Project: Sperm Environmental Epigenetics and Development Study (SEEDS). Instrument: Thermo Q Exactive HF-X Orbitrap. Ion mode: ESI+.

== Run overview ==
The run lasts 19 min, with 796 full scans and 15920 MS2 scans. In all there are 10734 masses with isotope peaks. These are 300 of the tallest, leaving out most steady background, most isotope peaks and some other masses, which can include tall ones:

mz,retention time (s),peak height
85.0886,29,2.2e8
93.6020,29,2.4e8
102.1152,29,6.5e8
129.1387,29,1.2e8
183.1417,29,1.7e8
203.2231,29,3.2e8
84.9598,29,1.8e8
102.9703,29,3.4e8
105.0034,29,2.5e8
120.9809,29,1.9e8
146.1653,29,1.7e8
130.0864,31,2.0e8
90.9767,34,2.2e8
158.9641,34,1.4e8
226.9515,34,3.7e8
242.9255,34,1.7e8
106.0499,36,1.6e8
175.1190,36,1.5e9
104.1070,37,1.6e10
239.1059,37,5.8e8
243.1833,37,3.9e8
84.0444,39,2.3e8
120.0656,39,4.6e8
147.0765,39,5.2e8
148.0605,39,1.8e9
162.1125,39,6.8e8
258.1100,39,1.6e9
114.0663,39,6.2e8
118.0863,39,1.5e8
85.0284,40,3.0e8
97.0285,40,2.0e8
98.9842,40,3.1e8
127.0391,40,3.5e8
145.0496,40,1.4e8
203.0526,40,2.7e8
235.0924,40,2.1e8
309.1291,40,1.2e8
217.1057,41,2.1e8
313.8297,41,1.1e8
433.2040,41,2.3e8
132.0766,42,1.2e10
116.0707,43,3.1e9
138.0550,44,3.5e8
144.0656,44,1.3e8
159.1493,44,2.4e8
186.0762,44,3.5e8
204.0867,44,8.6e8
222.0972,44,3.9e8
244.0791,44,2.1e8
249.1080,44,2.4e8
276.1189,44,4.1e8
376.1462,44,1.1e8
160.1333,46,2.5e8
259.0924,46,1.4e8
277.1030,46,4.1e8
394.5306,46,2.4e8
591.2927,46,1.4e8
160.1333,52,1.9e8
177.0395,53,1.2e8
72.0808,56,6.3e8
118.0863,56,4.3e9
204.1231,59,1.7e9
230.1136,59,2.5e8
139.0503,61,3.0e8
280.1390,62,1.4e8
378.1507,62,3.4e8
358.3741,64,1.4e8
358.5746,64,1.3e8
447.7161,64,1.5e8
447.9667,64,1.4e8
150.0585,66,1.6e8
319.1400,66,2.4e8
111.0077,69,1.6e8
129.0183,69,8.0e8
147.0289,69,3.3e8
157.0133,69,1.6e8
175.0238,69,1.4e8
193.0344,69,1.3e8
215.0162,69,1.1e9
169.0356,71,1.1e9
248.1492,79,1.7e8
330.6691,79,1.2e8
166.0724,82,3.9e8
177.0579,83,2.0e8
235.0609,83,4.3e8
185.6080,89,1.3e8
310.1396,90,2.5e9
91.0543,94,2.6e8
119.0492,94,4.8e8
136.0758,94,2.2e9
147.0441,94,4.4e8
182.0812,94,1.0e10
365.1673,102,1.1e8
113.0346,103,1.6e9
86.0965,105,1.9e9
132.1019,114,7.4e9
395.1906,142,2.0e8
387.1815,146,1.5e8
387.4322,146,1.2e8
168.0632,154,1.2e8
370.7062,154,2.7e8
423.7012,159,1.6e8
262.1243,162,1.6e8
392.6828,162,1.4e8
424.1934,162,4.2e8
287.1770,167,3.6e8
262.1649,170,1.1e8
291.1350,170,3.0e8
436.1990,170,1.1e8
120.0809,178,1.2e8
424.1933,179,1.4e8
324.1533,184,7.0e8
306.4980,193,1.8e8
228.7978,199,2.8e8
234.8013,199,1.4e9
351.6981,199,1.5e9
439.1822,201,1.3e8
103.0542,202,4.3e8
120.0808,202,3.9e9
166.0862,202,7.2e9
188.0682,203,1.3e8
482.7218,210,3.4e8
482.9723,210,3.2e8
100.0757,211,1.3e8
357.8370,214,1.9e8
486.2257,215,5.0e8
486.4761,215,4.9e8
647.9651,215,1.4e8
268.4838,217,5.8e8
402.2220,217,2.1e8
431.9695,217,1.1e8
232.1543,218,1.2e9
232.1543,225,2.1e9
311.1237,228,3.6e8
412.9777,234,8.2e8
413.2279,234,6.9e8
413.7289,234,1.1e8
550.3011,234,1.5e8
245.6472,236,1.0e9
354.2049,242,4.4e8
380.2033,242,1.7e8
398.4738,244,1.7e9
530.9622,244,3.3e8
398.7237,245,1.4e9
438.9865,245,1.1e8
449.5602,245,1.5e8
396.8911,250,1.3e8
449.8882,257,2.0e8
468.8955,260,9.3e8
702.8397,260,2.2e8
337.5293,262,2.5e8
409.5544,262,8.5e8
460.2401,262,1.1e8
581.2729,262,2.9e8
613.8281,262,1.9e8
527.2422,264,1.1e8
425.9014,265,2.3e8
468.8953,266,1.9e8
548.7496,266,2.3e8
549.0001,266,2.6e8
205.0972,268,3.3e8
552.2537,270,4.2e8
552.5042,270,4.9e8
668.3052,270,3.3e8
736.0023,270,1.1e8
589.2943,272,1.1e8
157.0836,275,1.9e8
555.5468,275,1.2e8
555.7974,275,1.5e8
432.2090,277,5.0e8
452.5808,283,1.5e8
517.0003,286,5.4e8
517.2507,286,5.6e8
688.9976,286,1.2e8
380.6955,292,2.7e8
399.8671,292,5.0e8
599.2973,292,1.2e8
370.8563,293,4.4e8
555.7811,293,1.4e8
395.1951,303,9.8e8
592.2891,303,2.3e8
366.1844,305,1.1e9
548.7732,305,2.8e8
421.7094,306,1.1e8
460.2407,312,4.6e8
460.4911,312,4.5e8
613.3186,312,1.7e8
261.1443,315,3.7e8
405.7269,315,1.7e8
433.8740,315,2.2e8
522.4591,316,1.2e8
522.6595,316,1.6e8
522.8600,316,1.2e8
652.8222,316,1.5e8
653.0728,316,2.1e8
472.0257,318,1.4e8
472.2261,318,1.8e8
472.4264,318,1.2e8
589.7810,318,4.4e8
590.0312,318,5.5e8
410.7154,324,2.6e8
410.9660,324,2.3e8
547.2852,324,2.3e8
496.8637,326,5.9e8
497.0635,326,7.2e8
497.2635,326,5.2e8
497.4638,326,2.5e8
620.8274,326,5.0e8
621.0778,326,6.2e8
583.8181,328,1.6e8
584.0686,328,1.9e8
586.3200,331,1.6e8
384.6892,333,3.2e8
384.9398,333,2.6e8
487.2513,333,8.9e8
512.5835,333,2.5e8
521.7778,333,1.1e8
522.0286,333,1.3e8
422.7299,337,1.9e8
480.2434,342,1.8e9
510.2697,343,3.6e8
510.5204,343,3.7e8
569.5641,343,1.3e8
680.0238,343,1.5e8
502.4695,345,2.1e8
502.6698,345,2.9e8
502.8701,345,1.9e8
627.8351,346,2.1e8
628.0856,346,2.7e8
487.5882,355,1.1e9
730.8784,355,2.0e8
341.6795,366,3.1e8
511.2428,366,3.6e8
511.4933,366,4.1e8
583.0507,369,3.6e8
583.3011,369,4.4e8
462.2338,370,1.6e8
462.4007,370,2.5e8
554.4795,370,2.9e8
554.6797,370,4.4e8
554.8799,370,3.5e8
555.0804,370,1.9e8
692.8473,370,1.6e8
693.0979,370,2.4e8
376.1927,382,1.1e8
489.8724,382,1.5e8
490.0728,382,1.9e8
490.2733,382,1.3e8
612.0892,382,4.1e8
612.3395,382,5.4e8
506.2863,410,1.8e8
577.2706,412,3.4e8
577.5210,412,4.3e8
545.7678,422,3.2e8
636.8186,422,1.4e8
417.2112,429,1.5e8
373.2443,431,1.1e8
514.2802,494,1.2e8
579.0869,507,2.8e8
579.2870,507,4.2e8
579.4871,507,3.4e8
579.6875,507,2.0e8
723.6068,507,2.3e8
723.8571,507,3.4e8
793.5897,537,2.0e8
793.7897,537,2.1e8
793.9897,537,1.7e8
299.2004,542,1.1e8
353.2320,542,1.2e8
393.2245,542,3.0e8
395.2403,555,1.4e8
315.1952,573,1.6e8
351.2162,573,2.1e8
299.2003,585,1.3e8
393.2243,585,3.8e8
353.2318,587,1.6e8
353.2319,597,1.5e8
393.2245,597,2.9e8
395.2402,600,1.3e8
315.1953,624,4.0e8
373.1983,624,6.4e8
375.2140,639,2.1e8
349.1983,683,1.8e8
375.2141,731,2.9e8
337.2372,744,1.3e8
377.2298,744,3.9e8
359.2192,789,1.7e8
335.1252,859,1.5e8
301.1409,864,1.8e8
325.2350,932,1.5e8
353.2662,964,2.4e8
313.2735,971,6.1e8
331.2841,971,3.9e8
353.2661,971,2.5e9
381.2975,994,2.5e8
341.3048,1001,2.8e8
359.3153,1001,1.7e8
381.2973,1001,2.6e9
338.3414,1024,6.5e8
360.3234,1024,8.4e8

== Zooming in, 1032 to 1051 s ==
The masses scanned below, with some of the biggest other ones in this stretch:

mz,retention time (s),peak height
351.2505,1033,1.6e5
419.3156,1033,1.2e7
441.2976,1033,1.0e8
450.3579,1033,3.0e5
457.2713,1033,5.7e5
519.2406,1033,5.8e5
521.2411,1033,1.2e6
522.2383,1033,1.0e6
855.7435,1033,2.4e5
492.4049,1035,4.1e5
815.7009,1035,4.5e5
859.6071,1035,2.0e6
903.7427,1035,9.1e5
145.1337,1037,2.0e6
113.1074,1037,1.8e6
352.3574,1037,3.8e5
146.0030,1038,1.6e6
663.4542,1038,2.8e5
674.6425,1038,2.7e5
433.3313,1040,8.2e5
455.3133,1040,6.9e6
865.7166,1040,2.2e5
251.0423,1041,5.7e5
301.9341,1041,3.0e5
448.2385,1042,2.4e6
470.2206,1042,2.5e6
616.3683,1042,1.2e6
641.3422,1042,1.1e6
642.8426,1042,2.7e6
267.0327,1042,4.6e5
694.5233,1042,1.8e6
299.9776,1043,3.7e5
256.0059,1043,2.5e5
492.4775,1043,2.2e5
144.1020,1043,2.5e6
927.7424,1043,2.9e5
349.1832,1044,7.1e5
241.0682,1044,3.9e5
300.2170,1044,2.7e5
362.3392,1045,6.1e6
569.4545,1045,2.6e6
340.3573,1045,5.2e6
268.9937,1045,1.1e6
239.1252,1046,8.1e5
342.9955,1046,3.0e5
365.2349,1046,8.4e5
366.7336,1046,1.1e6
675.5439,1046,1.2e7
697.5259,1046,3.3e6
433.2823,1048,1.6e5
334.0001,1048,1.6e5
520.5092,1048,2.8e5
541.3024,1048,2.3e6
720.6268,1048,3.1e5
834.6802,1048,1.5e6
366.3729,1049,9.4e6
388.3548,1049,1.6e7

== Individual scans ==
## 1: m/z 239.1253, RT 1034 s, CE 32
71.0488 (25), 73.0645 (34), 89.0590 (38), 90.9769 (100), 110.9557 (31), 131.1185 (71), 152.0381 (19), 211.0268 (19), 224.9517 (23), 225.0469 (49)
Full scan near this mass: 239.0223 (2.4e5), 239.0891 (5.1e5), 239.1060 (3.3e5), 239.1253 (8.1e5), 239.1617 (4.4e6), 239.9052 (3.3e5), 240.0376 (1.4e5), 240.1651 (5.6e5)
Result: Fragments with one fitting formula: 131.1185 C6H15N2O+, 73.0645 C4H9O+, 71.0488 C4H7O+. No confident formula. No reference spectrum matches. The spectrum may be mixed.

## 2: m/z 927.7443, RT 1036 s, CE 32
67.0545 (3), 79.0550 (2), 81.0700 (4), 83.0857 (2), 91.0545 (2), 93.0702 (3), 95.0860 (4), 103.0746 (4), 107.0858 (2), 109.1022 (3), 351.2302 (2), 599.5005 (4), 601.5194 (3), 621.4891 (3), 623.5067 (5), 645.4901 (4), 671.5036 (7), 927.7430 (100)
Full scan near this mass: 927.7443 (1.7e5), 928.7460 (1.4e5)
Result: Ion formula probably C59H100NaO6+.
Peak assignments: 67.0545 C5H7+; 79.0550 C6H7+; 81.0700 C6H9+; 83.0857 C6H11+; 91.0545 C7H7+; 93.0702 C7H9+; 95.0860 C7H11+; 103.0746 C5H11O2+; 107.0858 C8H11+; 109.1022 C8H13+; 351.2302 C22H32NaO2+; 599.5005 C37H68NaO4+; 621.4891 C41H65O4+; 645.4901 C43H65O4+; 671.5036 C43H68NaO4+; 927.7430 C59H100NaO6+ (precursor)

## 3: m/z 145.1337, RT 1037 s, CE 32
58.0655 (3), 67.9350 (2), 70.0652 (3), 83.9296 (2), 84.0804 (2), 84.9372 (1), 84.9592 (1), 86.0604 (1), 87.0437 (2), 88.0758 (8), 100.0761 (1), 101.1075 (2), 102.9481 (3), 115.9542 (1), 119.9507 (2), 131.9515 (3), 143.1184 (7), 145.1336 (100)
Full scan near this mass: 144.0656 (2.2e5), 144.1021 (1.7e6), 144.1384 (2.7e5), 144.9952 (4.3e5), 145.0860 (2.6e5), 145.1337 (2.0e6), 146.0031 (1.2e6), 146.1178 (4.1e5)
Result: [M+H]+ of C7H16N2O, probably 2-(4-methylpiperazin-1-yl)ethanol, CN1CCN(CCO)CC1.

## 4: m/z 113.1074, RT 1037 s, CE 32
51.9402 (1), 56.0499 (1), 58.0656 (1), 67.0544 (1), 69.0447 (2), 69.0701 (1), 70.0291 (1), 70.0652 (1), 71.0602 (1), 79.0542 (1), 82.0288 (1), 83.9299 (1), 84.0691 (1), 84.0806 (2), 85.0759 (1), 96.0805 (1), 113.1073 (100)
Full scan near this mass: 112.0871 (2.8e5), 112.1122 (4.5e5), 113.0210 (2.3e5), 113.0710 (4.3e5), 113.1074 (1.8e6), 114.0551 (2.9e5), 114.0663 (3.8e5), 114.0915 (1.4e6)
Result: Likely formula C6H12N2 ([M+H]+, ion C6H13N2+).
Peak assignments: 56.0499 C3H6N+ loss of C3H7N; 58.0656 C3H8N+ loss of C3H5N; 67.0544 C5H7+ loss of CH6N2; 69.0447 C3H5N2+ loss of C3H8; 69.0701 C5H9+ loss of CH4N2; 70.0652 C4H8N+ loss of C2H5N; 71.0602 C3H7N2+ loss of C3H6; 84.0806 C5H10N+ loss of CH3N; 85.0759 C4H9N2+ loss of C2H4; 96.0805 C6H10N+ loss of NH3; 113.1073 C6H13N2+ (precursor)

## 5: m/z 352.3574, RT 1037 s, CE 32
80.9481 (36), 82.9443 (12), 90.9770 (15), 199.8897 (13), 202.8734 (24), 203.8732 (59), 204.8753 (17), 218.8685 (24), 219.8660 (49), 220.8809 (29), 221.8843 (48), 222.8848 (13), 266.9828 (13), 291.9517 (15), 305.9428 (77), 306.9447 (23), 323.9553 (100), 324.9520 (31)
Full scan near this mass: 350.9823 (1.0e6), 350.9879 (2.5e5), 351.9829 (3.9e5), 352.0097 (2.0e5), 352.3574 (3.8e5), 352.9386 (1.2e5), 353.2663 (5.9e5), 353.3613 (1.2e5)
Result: Ion formula C23H46NO+; adduct and structure open. Another ion of the same compound would help confirm this. Some main peaks are unassigned, so the spectrum may be mixed. The spectrum may be mixed.

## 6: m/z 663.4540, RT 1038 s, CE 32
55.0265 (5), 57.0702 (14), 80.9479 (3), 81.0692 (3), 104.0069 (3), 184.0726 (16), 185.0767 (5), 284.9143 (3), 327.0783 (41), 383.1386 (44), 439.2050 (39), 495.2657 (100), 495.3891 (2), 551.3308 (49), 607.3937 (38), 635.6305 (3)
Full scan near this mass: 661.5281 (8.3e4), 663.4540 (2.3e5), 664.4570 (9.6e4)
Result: [M+H]+ of C42H63O4P; probably Tris(2,4-di-tert-butylphenyl)phosphate, CC(C)(C)c1ccc(OP(=O)(Oc2ccc(C(C)(C)C)cc2C(C)(C)C)Oc2ccc(C(C)(C)C)cc2C(C)(C)C)c(C(C)(C)C)c1 or a near isomer.
Peak assignments: 57.0702 C4H9+; 327.0783 C18H16O4P+; 439.2050 C26H32O4P+; 495.2657 C30H40O4P+; 551.3308 C34H48O4P+; 607.3937 C38H56O4P+ loss of C4H8
Candidates for C42H63O4P [M+H]+, with the chance of each: Tris(2,4-di-tert-butylphenyl)phosphate, CC(C)(C)c1ccc(OP(=O)(Oc2ccc(C(C)(C)C)cc2C(C)(C)C)Oc2ccc(C(C)(C)C)cc2C(C)(C)C)c(C(C)(C)C)c1 (0.30); tris(3,5-ditert-butylphenyl) phosphate, CC(C)(C)c1cc(OP(=O)(Oc2cc(C(C)(C)C)cc(C(C)(C)C)c2)Oc2cc(C(C)(C)C)cc(C(C)(C)C)c2)cc(C(C)(C)C)c1 (0.05); tris[2-(2,4,4-trimethylpentan-2-yl)phenyl] phosphate, CC(C)(C)CC(C)(C)c1ccccc1OP(=O)(Oc1ccccc1C(C)(C)CC(C)(C)C)Oc1ccccc1C(C)(C)CC(C)(C)C (0.05); other (0.60)

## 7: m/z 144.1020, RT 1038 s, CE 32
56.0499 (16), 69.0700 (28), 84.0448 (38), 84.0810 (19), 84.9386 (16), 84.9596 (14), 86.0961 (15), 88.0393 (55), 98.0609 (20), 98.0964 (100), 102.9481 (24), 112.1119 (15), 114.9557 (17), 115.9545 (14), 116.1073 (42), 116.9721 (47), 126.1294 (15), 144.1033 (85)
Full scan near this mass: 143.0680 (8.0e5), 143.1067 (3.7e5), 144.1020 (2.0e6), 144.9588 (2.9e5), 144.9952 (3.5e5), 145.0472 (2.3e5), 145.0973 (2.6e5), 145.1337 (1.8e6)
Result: Ion formula C7H14NO2+; adduct and structure open. Class: Carboxylic acids and derivatives.
Peak assignments: 56.0499 C3H6N+ loss of C4H8O2; 69.0700 C5H9+ loss of C2H5NO2; 84.0448 C4H6NO+ loss of C3H8O; 84.0810 C5H10N+ loss of C2H4O2; 86.0961 C5H12N+ loss of C2H2O2; 88.0393 C3H6NO2+ loss of C4H8; 98.0609 C5H8NO+ loss of C2H6O; 98.0964 C6H12N+ loss of CH2O2; 116.1073 C6H14NO+ loss of CO; 144.1033 C7H14NO2+ (precursor)

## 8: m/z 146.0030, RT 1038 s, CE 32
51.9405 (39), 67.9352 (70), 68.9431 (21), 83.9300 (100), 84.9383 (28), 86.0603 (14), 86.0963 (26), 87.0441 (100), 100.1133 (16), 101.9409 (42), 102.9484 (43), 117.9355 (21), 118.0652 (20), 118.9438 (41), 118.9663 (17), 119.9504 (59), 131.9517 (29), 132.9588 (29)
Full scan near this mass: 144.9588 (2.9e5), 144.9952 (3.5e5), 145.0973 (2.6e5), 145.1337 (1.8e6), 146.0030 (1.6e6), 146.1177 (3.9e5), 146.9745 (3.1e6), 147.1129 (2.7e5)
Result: Reads as inorganic or metal-containing ion.

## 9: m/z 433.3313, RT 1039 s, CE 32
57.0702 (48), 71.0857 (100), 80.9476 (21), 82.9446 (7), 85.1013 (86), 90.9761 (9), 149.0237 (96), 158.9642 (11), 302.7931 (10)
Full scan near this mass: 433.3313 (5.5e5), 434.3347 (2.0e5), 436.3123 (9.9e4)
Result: Likely formula C27H44O4 ([M+H]+, ion C27H45O4+).
Peak assignments: 57.0702 C4H9+; 71.0857 C5H11+; 85.1013 C6H13+; 149.0237 C8H5O3+
Candidates for C27H44O4 [M+H]+, with the chance of each: CC(C)CCCCCCCOC(=O)c1ccccc1C(=O)OCCCCCCC(C)C (0.14); 2-O-decyl 1-O-nonyl benzene-1,2-dicarboxylate, CCCCCCCCCCOC(=O)c1ccccc1C(=O)OCCCCCCCCC (0.09); other (0.77)

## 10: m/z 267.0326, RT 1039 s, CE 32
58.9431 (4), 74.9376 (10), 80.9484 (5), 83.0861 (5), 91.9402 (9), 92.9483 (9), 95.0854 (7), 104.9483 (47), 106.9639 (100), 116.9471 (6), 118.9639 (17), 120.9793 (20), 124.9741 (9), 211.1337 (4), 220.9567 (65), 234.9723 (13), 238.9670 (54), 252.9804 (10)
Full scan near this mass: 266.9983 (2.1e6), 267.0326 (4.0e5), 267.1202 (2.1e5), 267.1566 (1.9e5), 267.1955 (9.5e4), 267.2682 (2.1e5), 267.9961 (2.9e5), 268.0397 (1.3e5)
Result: Reads as inorganic or metal-containing ion. The spectrum may be mixed.

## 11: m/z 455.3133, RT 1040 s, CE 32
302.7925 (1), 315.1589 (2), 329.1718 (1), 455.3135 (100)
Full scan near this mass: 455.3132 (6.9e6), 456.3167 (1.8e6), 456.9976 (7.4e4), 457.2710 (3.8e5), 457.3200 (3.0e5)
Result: Comes out with scan 9, and together they fit one molecule, C27H44O4, as [M+H]+ there and [M+Na]+ here. The ion is then C27H44NaO4+.

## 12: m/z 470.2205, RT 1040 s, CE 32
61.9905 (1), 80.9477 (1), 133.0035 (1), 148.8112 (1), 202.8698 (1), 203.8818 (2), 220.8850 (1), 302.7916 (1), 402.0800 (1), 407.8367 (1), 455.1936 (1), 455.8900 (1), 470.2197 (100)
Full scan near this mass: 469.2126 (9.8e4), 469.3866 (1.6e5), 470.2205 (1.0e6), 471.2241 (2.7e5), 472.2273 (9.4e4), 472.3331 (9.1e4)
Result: Ion formula C30H29N3NaO+; adduct and structure open. Another ion of the same compound would help confirm this.

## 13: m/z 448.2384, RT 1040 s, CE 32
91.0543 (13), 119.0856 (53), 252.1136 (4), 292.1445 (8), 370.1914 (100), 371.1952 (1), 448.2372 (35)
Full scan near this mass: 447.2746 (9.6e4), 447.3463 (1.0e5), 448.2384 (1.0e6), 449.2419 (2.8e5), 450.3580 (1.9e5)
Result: [M+H]+, C30H29N3O, CC(C)(c1ccccc1)c1cc(-n2nc3ccccc3n2)c(O)c(C(C)(C)c2ccccc2)c1, 2-(2H-Benzotriazol-2-yl)-4,6-bis(1-methyl-1-phenylethyl)phenol [level 2] Stereochemistry is not determined.
Peak assignments: 91.0543 C7H7+; 119.0856 C9H11+; 252.1136 C15H14N3O+; 292.1445 C18H18N3O+; 370.1914 C24H24N3O+ loss of C6H6; 448.2372 C30H30N3O+ (precursor)

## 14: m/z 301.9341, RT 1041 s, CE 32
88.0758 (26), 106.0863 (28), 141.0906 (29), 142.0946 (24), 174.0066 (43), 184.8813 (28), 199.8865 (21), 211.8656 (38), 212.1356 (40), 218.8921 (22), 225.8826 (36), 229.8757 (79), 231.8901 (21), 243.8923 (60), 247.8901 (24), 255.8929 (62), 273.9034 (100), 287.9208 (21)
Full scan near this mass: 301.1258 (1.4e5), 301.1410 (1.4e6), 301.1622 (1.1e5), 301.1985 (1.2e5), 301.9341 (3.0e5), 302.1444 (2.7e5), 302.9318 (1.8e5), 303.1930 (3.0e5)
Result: Reads as inorganic or metal-containing ion. The spectrum may be mixed.

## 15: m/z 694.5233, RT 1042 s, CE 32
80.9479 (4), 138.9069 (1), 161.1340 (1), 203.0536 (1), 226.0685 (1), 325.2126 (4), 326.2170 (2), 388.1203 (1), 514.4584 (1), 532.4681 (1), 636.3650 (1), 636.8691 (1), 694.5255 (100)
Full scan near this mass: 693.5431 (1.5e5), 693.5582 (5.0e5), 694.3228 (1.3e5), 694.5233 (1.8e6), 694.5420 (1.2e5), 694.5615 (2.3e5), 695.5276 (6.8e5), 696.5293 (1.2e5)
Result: Ion formula C38H73NNaO8+; adduct and structure open. Another ion of the same compound would help confirm this.

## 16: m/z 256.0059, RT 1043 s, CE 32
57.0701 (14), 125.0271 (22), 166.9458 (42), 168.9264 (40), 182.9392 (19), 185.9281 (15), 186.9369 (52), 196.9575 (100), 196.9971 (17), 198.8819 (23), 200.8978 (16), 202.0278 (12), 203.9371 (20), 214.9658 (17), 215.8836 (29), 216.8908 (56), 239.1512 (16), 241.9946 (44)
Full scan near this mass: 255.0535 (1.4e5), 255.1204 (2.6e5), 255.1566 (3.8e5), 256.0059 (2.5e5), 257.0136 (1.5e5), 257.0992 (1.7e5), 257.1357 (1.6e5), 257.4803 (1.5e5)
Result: Reads as inorganic or metal-containing ion.

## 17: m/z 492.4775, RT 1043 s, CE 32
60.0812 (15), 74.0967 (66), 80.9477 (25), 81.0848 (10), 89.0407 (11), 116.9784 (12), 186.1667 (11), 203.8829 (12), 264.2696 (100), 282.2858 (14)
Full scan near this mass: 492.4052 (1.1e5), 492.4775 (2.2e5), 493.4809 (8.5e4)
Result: Level 3: Cer 18:1;O2/14:0 | C32H63NO3 | [M+H-H2O]+.
Peak assignments: 74.0967 C4H12N+; 264.2696 C18H34N+

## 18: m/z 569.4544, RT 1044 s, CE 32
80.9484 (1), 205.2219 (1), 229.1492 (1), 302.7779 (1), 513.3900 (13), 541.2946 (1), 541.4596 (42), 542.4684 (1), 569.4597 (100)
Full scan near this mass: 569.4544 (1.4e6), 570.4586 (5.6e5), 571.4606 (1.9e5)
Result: Neutral losses: CO to 541.4596. Formula candidates: C32H61N2O6+, score 0.15. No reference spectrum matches.

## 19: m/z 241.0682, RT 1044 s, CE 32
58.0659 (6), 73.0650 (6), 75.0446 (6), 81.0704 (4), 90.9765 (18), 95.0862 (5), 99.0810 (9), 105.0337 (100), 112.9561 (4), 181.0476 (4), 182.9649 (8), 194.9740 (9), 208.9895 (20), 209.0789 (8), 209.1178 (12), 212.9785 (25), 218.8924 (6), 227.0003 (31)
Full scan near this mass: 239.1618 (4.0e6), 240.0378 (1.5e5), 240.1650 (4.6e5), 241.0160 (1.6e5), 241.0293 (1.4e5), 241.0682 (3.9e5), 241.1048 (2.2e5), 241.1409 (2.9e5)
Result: Ion formula probably C9H14NaO6+. This spectrum alone may not be enough to confirm it. The spectrum may be mixed.

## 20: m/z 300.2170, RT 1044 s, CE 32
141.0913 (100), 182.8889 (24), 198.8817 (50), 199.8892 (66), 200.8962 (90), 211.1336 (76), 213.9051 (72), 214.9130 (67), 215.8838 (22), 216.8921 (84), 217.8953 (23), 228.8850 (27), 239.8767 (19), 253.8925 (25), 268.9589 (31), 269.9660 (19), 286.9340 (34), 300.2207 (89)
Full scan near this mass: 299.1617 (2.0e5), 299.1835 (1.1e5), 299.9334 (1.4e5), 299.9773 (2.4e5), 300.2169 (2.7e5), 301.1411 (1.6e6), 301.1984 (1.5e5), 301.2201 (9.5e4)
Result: Fragments with one fitting formula: 141.0913 C8H13O2+. No confident formula. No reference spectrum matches. The spectrum may be mixed.

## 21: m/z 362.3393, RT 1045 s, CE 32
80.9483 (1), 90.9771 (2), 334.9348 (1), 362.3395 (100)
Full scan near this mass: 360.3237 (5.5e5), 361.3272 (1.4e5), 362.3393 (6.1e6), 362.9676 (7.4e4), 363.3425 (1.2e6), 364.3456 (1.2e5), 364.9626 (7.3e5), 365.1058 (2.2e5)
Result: Ion formula C22H45NNaO+; adduct and structure open. Another ion of the same compound would help confirm this.

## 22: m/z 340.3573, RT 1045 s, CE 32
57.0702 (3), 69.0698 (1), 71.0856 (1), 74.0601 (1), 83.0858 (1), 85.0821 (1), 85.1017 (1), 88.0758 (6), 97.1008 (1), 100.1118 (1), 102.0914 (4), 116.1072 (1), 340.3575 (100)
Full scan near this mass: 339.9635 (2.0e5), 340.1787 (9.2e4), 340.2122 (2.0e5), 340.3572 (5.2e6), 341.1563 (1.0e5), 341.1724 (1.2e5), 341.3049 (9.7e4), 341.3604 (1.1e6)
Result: Tentatively Docosanamide, CCCCCCCCCCCCCCCCCCCCCC(N)=O or a related isomer (C22H45NO, [M+H]+). Class: Fatty Acyls.
Peak assignments: 57.0702 C4H9+; 69.0698 C5H9+; 71.0856 C5H11+; 74.0601 C3H8NO+; 83.0858 C6H11+; 85.1017 C6H13+; 88.0758 C4H10NO+; 97.1008 C7H13+; 100.1118 C6H14N+; 102.0914 C5H12NO+; 116.1072 C6H14NO+; 340.3575 C22H46NO+ (precursor)

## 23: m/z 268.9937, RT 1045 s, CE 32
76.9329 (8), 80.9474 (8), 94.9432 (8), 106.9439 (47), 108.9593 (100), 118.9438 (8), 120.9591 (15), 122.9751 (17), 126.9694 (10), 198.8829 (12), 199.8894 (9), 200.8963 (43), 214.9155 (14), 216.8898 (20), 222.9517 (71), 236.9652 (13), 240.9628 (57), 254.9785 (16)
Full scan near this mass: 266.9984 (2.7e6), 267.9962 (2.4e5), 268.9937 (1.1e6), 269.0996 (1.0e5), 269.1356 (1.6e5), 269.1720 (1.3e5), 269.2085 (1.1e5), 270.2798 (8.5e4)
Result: Reads as inorganic or metal-containing ion.

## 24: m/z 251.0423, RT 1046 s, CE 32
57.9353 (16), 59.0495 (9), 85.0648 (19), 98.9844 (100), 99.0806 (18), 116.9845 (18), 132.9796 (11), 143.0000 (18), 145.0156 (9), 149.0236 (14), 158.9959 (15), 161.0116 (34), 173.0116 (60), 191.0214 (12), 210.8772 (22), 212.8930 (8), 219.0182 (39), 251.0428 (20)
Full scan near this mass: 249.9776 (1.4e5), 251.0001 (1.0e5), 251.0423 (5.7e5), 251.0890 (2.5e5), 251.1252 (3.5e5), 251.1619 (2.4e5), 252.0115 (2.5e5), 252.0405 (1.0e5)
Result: Fragments with one fitting formula: 99.0806 C6H11O+, 85.0648 C5H9O+, 59.0495 C3H7O+. No confident formula. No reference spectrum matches. The spectrum may be mixed.

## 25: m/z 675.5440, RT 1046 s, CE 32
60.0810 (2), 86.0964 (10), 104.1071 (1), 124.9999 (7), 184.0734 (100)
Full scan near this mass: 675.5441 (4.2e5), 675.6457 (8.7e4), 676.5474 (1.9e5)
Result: [M+H]+ of SM 32:1;O2, C37H75N2O6P (rule-based lipid annotation).
Peak assignments: 86.0964 C5H12N+; 124.9999 C2H6O4P+; 184.0734 C5H15NO4P+

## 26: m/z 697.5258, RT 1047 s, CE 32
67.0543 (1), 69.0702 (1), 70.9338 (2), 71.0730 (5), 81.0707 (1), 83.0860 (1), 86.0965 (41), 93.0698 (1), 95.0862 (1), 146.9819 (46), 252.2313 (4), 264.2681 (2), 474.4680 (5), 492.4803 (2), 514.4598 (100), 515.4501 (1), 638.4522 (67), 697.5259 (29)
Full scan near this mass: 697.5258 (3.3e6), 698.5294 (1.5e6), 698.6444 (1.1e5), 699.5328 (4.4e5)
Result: Appears at about the same time as scan 25, and the two masses fit one molecule, C37H75N2O6P, as [M+H]+ there and [M+Na]+ here. Lipid SM 32:1;O2 (C37H75N2O6P, [M+Na]+); chains and positions are not fixed.
Peak assignments: 86.0965 C5H12N+; 146.9819 C2H5NaO4P+; 474.4680 C32H60NO+; 514.4598 C32H61NNaO2+; 638.4522 C34H66NNaO6P+ loss of C3H9N; 697.5259 C37H75N2NaO6P+ (precursor)

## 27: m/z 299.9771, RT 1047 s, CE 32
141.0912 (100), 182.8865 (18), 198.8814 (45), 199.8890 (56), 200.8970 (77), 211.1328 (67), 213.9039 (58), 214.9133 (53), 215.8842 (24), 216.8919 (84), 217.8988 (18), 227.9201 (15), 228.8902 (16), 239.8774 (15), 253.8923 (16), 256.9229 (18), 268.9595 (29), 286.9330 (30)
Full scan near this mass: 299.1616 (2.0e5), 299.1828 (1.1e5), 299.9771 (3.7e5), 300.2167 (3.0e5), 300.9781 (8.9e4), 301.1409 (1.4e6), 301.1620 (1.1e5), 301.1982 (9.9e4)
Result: Reads as inorganic or metal-containing ion. The spectrum may be mixed.

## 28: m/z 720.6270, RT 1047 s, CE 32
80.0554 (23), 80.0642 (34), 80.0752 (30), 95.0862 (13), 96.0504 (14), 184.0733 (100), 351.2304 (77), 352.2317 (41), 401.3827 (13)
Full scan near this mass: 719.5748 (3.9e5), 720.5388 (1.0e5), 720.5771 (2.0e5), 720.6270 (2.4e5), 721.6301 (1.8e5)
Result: Fragments with one fitting formula: 95.0862 C7H11+. No confident formula. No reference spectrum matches. The spectrum may be mixed.

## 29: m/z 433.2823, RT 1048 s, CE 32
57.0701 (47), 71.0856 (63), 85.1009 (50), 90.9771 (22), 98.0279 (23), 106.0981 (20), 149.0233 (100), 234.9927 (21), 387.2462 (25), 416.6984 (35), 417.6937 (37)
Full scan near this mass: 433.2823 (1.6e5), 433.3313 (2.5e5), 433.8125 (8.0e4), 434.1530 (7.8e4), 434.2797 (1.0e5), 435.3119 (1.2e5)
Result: Fragments with one fitting formula: 106.0981 C3H12N3O+, 85.1009 C6H13+, 71.0856 C5H11+, 57.0701 C4H9+. No confident formula. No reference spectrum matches. The spectrum may be mixed.

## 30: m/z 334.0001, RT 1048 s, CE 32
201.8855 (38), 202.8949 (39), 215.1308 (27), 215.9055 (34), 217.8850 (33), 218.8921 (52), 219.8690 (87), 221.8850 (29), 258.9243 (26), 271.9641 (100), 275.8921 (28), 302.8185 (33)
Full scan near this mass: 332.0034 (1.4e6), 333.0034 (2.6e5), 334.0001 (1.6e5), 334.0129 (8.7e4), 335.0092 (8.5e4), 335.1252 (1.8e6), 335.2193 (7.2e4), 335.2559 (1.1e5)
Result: Reads as inorganic or metal-containing ion.

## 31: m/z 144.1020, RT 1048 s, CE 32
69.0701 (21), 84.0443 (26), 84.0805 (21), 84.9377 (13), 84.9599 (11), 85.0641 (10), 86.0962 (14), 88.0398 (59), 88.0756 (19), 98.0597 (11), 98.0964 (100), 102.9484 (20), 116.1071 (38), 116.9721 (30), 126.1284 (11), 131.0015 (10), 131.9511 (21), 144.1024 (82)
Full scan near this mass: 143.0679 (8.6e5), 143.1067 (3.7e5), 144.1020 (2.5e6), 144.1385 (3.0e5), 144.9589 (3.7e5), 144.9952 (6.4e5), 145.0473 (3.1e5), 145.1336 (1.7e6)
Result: Ion formula C7H14NO2+; adduct and structure open.
Peak assignments: 69.0701 C5H9+ loss of C2H5NO2; 84.0443 C4H6NO+ loss of C3H8O; 84.0805 C5H10N+ loss of C2H4O2; 85.0641 C5H9O+ loss of C2H5NO; 86.0962 C5H12N+ loss of C2H2O2; 88.0398 C3H6NO2+ loss of C4H8; 88.0756 C4H10NO+ loss of C3H4O; 98.0597 C5H8NO+ loss of C2H6O; 98.0964 C6H12N+ loss of CH2O2; 116.1071 C6H14NO+ loss of CO; 144.1024 C7H14NO2+ (precursor)

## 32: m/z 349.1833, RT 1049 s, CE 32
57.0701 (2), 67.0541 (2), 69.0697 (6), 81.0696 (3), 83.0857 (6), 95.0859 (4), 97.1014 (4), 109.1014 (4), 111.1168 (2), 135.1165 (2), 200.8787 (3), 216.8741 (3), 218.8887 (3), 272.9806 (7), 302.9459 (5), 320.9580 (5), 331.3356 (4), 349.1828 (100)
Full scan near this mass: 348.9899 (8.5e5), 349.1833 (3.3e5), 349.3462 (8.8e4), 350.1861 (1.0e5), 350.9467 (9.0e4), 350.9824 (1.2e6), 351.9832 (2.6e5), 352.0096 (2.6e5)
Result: Fragments with one fitting formula: 135.1165 C10H15+, 111.1168 C8H15+, 109.1014 C8H13+, 97.1014 C7H13+, 95.0859 C7H11+, 83.0857 C6H11+, 81.0696 C6H9+, 69.0697 C5H9+, 67.0541 C5H7+, 57.0701 C4H9+. No confident formula. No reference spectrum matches. The spectrum may be mixed.

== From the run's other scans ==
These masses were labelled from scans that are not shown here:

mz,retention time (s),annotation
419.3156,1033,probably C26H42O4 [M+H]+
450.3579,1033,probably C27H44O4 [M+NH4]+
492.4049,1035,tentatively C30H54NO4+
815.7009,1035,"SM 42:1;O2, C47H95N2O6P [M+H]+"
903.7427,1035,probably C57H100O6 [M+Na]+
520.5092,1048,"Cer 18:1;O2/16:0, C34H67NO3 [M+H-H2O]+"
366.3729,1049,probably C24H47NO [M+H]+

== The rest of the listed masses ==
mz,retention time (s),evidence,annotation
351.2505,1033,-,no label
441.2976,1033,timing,probably [M+Na]+ of the molecule that gives 419.3156 (C26H42O4)
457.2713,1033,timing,probably [M+K]+ of the molecule that gives 419.3156 (C26H42O4)
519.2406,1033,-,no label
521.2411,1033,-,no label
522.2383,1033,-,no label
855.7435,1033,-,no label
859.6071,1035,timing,probably [2M+Na]+ of the molecule that gives 419.3156 (C26H42O4)
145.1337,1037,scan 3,"likely 2-(4-methylpiperazin-1-yl)ethanol, C7H16N2O [M+H]+"
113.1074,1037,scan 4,probably C6H12N2 [M+H]+
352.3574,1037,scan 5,probably C23H46NO+ (the spectrum may be mixed)
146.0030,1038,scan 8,probably an inorganic or metal-containing ion
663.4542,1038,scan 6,"likely Tris(2,4-di-tert-butylphenyl)phosphate or an isomer, C42H63O4P [M+H]+, usually a lab contaminant"
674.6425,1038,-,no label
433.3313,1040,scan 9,probably C27H44O4 [M+H]+
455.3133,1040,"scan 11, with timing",probably [M+Na]+ of the molecule that gives 433.3313 (C27H44O4)
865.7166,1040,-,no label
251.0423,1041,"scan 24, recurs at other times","no label (perhaps background, or a peak's tail)"
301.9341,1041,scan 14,probably an inorganic or metal-containing ion
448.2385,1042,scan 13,"putatively 2-(2H-Benzotriazol-2-yl)-4,6-bis(1-methyl-1-phenylethyl)phenol, C30H29N3O [M+H]+, usually a lab contaminant"
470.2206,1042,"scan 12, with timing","probably [M+Na]+ of the molecule that gives 448.2385 (C30H29N3O), usually a lab contaminant"
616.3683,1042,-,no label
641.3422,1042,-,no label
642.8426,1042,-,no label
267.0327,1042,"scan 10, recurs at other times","probably an inorganic or metal-containing ion (perhaps background, or a peak's tail)"
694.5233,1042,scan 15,probably C38H73NNaO8+
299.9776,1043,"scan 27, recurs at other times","probably an inorganic or metal-containing ion (perhaps background, or a peak's tail)"
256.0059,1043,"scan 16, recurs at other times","probably an inorganic or metal-containing ion (perhaps background, or a peak's tail)"
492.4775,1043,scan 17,"Cer 18:1;O2/14:0, C32H63NO3 [M+H-H2O]+"
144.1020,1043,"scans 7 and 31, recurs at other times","C7H14NO2+ (perhaps background, or a peak's tail)"
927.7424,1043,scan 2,tentatively C59H100NaO6+
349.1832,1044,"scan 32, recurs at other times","no label (perhaps background, or a peak's tail)"
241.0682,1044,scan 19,tentatively C9H14NaO6+ (the spectrum may be mixed)
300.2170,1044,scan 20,no label
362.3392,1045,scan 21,probably C22H45NNaO+
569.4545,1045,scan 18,no label
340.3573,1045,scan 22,"tentatively Docosanamide or an isomer, C22H45NO [M+H]+, usually a lab contaminant"
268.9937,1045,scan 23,probably an inorganic or metal-containing ion
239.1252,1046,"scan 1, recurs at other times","no label (perhaps background, or a peak's tail)"
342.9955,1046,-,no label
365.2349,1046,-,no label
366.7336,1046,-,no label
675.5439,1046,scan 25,"SM 32:1;O2, C37H75N2O6P [M+H]+"
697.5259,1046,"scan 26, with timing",probably [M+Na]+ of the molecule that gives 675.5439 (SM 32:1;O2)
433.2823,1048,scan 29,no label
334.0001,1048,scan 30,probably an inorganic or metal-containing ion
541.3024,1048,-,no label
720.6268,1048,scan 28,no label
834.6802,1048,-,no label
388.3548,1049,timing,probably [M+Na]+ of the molecule that gives 366.3729 (C24H47NO)

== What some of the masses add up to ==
- At 1033 s, 4 masses probably come from one molecule, C26H42O4: 419.3156 [M+H]+, 441.2976 [M+Na]+, 457.2713 [M+K]+ and 859.6071 [2M+Na]+.
- At 1040 s, 2 masses probably come from one molecule, C27H44O4: 433.3313 [M+H]+ and 455.3133 [M+Na]+.
- At 1042 s, 2 masses probably come from one molecule, putatively 2-(2H-Benzotriazol-2-yl)-4,6-bis(1-methyl-1-phenylethyl)phenol (C30H29N3O), usually a lab contaminant: 448.2385 [M+H]+ and 470.2206 [M+Na]+.
- At 1046 s, 2 masses probably come from one molecule, SM 32:1;O2 (C37H75N2O6P): 675.5439 [M+H]+ and 697.5259 [M+Na]+.
- At 1049 s, 2 masses probably come from one molecule, C24H47NO: 366.3729 [M+H]+ and 388.3548 [M+Na]+.